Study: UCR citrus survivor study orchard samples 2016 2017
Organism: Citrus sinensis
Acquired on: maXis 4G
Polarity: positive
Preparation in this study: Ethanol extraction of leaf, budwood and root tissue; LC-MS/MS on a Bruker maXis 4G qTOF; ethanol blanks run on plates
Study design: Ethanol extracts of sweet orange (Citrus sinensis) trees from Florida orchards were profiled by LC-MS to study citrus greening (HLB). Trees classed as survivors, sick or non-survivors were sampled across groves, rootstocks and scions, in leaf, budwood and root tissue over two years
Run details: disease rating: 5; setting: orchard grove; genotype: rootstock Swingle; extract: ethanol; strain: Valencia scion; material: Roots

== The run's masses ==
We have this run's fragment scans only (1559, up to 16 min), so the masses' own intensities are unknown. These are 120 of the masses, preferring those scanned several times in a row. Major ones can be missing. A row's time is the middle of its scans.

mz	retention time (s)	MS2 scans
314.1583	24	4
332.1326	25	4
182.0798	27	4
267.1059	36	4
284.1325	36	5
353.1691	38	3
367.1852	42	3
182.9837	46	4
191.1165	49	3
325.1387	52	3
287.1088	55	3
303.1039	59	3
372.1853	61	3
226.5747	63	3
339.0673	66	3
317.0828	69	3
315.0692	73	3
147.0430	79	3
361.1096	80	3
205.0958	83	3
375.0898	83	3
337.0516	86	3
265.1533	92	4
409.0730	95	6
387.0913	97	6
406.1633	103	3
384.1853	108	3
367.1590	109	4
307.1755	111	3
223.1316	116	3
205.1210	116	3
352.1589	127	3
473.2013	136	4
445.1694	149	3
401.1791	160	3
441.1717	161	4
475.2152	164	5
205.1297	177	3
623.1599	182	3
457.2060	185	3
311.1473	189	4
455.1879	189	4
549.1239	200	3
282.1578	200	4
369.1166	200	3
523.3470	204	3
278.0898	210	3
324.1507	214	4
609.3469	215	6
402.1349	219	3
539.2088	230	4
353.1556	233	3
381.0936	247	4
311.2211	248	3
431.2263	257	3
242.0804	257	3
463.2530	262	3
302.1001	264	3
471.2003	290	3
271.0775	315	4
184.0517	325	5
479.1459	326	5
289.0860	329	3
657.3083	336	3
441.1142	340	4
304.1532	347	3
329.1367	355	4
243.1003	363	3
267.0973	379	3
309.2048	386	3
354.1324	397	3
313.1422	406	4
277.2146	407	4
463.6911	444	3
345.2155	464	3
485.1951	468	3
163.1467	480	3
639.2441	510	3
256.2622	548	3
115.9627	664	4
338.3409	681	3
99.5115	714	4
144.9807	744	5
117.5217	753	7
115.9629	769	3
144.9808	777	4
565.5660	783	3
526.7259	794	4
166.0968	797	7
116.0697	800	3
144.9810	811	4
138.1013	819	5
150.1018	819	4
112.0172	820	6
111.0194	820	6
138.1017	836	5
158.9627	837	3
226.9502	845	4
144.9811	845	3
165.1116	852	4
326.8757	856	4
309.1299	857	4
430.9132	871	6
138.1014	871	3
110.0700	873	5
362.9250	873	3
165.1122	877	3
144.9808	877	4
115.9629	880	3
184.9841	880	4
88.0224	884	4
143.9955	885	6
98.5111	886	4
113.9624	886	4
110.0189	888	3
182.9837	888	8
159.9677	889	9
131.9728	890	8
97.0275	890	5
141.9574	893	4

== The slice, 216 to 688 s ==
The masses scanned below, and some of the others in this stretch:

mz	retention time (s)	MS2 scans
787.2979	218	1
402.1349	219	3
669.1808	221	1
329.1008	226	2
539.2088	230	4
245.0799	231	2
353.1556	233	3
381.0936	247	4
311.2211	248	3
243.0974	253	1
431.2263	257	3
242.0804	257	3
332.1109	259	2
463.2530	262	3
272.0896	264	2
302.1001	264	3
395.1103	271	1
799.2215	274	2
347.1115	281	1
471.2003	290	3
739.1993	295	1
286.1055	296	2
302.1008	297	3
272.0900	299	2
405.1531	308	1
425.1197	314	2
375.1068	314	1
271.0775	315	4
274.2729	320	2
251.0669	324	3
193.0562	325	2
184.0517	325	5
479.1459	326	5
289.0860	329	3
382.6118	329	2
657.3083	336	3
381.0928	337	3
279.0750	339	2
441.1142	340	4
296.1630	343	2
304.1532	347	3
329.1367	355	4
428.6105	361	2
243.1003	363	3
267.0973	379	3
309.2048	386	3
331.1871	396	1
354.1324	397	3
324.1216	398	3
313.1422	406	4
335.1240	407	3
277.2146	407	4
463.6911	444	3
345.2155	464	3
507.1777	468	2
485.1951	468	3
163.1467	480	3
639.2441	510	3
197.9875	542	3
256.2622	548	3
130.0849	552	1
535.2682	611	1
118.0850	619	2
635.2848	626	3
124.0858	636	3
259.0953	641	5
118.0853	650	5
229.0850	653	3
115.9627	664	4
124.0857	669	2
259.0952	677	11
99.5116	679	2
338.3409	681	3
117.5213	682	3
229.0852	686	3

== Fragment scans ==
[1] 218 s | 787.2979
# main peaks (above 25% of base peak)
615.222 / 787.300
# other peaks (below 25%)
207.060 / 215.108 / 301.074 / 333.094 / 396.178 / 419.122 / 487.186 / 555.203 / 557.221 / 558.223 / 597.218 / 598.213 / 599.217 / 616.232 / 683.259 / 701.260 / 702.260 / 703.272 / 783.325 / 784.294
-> Best ion formula, uncertain: C34H52NaO19+. This ion alone may not settle the call.
Peak assignments:
787.300 = C34H52NaO19+ precursor
487.186 = C24H32NaO9+
301.074 = C9H17O11+
207.060 = C9H12NaO4+

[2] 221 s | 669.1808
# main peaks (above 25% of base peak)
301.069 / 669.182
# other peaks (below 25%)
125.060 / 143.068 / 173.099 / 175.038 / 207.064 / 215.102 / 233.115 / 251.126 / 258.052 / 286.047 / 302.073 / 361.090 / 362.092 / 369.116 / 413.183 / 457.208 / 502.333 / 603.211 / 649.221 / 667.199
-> C33H33O15+; most likely C33H32O15 as [M+H]+. No structure assigned. Class: Flavonoids.
Chance of each structure for C33H32O15 [M+H]+:
COc1cc(-c2cc(=O)c3c(O)cc(OC4OC(COC(=O)C=Cc5cc(OC)c(O)c(OC)c5)C(O)C(O)C4O)cc3o2)ccc1O (in silico): 0.15
COc1cc(C=CC(=O)OCC2OC(Oc3cc4oc(-c5ccc(O)cc5)cc(=O)c4c(O)c3OC)C(O)C(O)C2O)cc(OC)c1O: 0.07
something else: 0.78
Peak assignments:
669.182 = C33H33O15+ precursor
369.116 = C17H21O9+
361.090 = C18H17O8+
301.069 = C16H13O6+
251.126 = C14H19O4+
233.115 = C14H17O3+
207.064 = C11H11O4+
175.038 = C10H7O3+

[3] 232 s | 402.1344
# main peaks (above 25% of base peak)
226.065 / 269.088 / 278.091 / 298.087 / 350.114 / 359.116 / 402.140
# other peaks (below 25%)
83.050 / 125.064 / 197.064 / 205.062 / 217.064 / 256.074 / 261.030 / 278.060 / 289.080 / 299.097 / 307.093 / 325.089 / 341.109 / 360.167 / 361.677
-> Precursor loses C6H10O4 to 256.074. Low-mass fragments fit 83.050 C5H7O+. Formula: undetermined. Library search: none.

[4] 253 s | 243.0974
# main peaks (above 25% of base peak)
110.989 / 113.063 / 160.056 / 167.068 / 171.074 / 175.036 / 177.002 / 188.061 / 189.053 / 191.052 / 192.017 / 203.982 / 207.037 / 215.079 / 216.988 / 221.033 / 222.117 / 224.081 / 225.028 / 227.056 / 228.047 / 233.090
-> Best ion formula, uncertain: C15H15O3+. A better scan would help confirm this.

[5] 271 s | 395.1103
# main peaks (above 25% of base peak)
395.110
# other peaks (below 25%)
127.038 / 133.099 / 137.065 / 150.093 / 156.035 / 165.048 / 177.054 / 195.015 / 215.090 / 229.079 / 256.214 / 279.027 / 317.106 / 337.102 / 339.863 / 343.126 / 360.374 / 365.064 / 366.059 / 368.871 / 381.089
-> Best ion formula, uncertain: C20H20NaO7+. A better scan would help confirm this.

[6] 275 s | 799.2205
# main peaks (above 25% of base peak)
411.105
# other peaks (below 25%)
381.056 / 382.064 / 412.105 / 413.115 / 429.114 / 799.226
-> The ion is C40H40NaO16+. Class: Flavonoids.

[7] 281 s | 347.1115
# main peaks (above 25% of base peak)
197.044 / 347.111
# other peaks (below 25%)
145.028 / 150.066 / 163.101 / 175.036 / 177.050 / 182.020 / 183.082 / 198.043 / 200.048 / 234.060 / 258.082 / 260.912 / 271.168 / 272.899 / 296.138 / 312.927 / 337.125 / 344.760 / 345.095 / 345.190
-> C18H19O7+; most likely C18H18O7 as [M+H]+. No structure assigned.
Chance of each structure for C18H18O7 [M+H]+:
COc1ccc(C2CC(=O)c3c(cc(OC)c(O)c3OC)O2)cc1O: 0.14
5,2'-Dihydroxy-6,7,6'-trimethoxyflavanone, COc1cc2c(c(O)c1OC)C(=O)CC(c1c(O)cccc1OC)O2: 0.06
something else: 0.80
Peak assignments:
347.111 = C18H19O7+ precursor
197.044 = C9H9O5+
145.028 = C9H5O2+

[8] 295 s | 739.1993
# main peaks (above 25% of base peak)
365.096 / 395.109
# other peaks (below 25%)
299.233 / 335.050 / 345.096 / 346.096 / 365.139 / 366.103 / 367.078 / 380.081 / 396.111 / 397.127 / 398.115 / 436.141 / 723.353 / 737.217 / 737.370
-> Formula candidates: C33H39O19+ 0.20; C40H35O14+ 0.18. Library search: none.

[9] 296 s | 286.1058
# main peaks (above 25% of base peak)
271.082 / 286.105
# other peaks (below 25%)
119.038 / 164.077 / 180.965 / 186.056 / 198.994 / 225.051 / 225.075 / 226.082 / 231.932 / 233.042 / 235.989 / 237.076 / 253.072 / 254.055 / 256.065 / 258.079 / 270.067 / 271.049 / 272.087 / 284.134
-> C16H16NO4+; most likely C16H15NO4 as [M+H]+. No structure assigned.
Chance of each structure for C16H15NO4 [M+H]+:
Arborinine, COc1cc2c(c(O)c1OC)c(=O)c1ccccc1n2C: 0.07
2-hydroxy-1,3-dimethoxy-10-methylacridin-9-one, COc1cc2c(c(OC)c1O)c(=O)c1ccccc1n2C: 0.06
something else: 0.87
Peak assignments:
286.105 = C16H16NO4+ precursor
226.082 = C14H12NO2+ (C2H4O2 lost)
225.051 = C14H9O3+ (C2H7NO lost)

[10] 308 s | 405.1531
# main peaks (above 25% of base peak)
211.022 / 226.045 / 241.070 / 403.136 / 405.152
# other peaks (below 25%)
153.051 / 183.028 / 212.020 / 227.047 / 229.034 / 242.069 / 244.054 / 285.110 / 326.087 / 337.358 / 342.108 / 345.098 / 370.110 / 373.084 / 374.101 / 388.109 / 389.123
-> C21H25O8+; most likely C21H24O8 as [M+H]+. No structure assigned.
Chance of each structure for C21H24O8 [M+H]+:
Citromitin, COc1ccc(C2CC(=O)c3c(OC)c(OC)c(OC)c(OC)c3O2)cc1OC: 0.41
COc1c(C)cc(C2CC(=O)c3c(OC)c(OC)c(OC)c(OC)c3O2)cc1O: 0.05
COc1ccc(C=CC(=O)c2c(O)c(OC)c(OC)c(OC)c2OC)cc1OC: 0.05
something else: 0.49
Peak assignments:
405.152 = C21H25O8+ precursor
241.070 = C11H13O6+
229.034 = C9H9O7+
211.022 = C9H7O6+
183.028 = C8H7O5+

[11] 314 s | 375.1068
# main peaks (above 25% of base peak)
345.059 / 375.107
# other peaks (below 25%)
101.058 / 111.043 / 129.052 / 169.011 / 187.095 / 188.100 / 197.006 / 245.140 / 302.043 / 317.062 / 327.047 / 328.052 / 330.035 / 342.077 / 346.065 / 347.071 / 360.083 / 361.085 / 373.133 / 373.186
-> The ion is C19H19O8+. Class: Flavonoids.
Peak assignments:
375.107 = C19H19O8+ precursor
345.059 = C17H13O8+ (C2H6 lost)
327.047 = C17H11O7+
317.062 = C16H13O7+ (C3H6O lost)
197.006 = C8H5O6+
169.011 = C7H5O5+
129.052 = C6H9O3+
111.043 = C6H7O2+
101.058 = C5H9O2+

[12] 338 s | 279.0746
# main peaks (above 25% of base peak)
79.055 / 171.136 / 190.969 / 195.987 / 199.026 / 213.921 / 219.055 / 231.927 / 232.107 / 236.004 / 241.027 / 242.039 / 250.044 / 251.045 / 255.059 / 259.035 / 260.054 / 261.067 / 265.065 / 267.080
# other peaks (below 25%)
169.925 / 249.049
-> Precursor loses C2H4 to 251.045, C2H4O2 to 219.055. Low-mass fragments fit 79.055 C6H7+. Formula: undetermined. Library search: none.

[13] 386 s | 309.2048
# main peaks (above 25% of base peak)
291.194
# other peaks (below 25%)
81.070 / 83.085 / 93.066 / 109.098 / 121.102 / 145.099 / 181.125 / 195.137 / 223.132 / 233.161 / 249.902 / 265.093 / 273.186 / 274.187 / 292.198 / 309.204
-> C18H29O4+; most likely C18H28O4 as [M+H]+. No structure assigned.
Peak assignments:
309.204 = C18H29O4+ precursor
291.194 = C18H27O3+ (H2O lost)
273.186 = C18H25O2+ (2 H2O lost)
223.132 = C13H19O3+ (C5H10O lost)

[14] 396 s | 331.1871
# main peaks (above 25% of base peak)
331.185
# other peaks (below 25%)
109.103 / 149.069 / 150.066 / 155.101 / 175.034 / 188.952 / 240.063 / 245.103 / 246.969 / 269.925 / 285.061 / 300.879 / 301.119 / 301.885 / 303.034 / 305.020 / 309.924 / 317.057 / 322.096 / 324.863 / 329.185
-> Best ion formula, uncertain: C18H28NaO4+. This ion alone may not settle the call.

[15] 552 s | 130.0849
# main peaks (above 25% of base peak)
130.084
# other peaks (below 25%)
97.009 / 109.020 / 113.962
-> Best ion formula, uncertain: C6H12NO2+.

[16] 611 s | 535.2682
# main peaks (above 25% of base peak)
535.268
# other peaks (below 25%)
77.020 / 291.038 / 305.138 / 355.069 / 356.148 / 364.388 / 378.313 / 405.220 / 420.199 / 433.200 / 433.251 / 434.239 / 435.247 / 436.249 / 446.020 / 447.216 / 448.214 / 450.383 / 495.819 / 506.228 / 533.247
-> Formula: undetermined. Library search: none.

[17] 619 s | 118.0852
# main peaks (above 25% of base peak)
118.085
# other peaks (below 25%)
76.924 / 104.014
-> Best ion formula, uncertain: C5H12NO2+. A better scan would help confirm this.

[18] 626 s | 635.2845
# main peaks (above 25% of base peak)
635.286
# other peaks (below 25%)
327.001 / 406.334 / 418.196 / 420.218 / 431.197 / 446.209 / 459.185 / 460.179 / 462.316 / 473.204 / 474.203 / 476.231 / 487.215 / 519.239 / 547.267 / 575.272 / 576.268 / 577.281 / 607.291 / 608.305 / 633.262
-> C37H39N4O6+; most likely C37H38N4O6 as [M+H]+. No structure assigned. Class: Tetrapyrroles and derivatives. A better scan would help confirm this.
Peak assignments:
635.286 = C37H39N4O6+ precursor
607.291 = C36H39N4O5+ (CO lost)
577.281 = C35H37N4O4+ (C2H2O2 lost)
547.267 = C34H35N4O3+ (C3H4O3 lost)
519.239 = C32H31N4O3+

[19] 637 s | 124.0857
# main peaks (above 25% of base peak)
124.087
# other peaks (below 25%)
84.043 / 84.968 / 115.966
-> Best ion formula, uncertain: C6H10N3+.

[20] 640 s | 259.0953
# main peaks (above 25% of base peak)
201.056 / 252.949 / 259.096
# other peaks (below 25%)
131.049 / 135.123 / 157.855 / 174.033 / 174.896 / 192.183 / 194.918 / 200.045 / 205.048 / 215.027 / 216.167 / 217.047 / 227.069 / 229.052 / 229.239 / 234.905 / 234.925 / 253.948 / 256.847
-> Best ion formula, uncertain: C15H15O4+.

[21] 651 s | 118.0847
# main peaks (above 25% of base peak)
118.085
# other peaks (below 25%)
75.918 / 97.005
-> Best ion formula, uncertain: C5H12NO2+. A better scan would help confirm this.

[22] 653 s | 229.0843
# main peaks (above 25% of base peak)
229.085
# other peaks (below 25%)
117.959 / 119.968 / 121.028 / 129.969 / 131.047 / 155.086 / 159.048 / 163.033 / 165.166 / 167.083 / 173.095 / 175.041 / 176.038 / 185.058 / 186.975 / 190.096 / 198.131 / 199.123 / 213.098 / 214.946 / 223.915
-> Best ion formula, uncertain: C14H13O3+.

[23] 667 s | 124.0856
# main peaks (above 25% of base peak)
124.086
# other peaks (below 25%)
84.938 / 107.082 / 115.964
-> Best ion formula, uncertain: C6H10N3+.

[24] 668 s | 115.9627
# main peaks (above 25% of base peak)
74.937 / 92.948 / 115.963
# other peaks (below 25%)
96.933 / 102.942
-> Reads as inorganic or metal-containing ion. A better scan would help confirm this.

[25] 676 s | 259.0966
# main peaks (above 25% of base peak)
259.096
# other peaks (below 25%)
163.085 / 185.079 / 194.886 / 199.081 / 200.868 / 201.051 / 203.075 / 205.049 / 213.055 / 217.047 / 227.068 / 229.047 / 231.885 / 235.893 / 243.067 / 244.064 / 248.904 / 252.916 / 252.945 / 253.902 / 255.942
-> The ion is C15H15O4+. A better scan would help confirm this.

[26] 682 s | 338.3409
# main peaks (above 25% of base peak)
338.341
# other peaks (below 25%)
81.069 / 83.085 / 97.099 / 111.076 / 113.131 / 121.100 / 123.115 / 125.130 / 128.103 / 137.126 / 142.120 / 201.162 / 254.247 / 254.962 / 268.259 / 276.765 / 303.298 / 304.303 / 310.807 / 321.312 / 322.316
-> Tentatively the lipid FA 22:1 amide (C22H43NO, [M+H]+).
Peak assignments:
338.341 = C22H44NO+ precursor
321.312 = C22H41O+ (NH3 lost)
268.259 = C17H34NO+ (C5H10 lost)
254.247 = C16H32NO+ (C6H12 lost)
142.120 = C8H16NO+
125.130 = C9H17+
123.115 = C9H15+
121.100 = C9H13+
113.131 = C8H17+
97.099 = C7H13+
83.085 = C6H11+
81.069 = C6H9+

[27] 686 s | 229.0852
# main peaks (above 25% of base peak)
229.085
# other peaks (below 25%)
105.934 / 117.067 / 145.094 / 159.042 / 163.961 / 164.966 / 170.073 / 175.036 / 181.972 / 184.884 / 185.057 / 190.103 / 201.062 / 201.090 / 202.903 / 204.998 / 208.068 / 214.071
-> Best ion formula, uncertain: C14H13O3+. A better scan would help confirm this.

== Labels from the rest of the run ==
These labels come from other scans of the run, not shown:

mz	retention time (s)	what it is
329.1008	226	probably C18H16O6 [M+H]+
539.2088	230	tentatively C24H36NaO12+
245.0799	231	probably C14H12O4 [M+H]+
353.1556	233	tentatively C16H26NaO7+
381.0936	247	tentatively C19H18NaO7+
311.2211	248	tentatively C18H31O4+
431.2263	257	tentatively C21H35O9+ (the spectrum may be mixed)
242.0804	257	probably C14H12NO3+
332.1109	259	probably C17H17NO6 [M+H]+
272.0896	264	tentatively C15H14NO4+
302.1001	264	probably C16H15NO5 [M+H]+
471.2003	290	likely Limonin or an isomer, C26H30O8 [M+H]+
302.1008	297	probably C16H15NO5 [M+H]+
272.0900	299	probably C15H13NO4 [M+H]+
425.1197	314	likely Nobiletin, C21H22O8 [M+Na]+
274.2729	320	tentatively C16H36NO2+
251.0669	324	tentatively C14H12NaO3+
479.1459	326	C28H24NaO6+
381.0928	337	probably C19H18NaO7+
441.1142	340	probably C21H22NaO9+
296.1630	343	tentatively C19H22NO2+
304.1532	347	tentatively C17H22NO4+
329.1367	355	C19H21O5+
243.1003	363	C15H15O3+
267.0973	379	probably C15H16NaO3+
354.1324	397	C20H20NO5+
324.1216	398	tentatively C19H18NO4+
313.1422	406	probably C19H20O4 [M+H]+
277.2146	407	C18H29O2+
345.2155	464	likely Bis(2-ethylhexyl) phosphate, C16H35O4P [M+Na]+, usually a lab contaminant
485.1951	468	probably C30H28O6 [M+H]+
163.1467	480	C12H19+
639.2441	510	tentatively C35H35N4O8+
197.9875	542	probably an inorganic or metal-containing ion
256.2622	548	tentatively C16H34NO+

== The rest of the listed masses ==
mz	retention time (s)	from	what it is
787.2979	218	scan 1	tentatively C34H52NaO19+
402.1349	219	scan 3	unlabelled
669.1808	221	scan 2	probably C33H32O15 [M+H]+
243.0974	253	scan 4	tentatively C15H15O3+
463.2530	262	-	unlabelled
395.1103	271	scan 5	tentatively C20H20NaO7+
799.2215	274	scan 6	C40H40NaO16+
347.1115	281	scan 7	probably C18H18O7 [M+H]+
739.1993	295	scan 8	unlabelled
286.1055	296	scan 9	probably C16H15NO4 [M+H]+
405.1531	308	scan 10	probably C21H24O8 [M+H]+
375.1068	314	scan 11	C19H19O8+
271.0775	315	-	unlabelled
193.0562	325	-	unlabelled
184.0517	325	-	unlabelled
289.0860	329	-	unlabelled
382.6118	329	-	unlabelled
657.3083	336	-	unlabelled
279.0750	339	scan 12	unlabelled
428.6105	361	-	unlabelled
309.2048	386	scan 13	probably C18H28O4 [M+H]+
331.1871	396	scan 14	tentatively C18H28NaO4+
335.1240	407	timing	probably [M+Na]+ of the molecule that gives 313.1422 (C19H20O4)
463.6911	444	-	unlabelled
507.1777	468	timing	probably [M+Na]+ of the molecule that gives 485.1951 (C30H28O6)
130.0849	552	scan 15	tentatively C6H12NO2+
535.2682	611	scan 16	unlabelled
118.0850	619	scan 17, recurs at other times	tentatively C5H12NO2+ (perhaps background, or a peak's tail)
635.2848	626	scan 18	probably C37H38N4O6 [M+H]+
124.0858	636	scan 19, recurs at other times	tentatively C6H10N3+ (perhaps background, or a peak's tail)
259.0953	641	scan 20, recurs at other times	tentatively C15H15O4+ (perhaps background, or a peak's tail)
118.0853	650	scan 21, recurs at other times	tentatively C5H12NO2+ (perhaps background, or a peak's tail)
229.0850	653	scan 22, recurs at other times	tentatively C14H13O3+ (perhaps background, or a peak's tail)
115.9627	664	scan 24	probably an inorganic or metal-containing ion
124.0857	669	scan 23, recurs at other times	tentatively C6H10N3+ (perhaps background, or a peak's tail)
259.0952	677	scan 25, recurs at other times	probably C15H15O4+ (perhaps background, or a peak's tail)
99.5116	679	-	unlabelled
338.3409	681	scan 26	tentatively FA 22:1 amide, C22H43NO [M+H]+, usually a lab contaminant
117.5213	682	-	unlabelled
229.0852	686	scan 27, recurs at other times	tentatively C14H13O3+ (perhaps background, or a peak's tail)

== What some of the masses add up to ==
- At 406 s, 2 masses probably come from one molecule, C19H20O4: 313.1422 [M+H]+ and 335.1240 [M+Na]+.
- At 468 s, 2 masses probably come from one molecule, C30H28O6: 485.1951 [M+H]+ and 507.1777 [M+Na]+.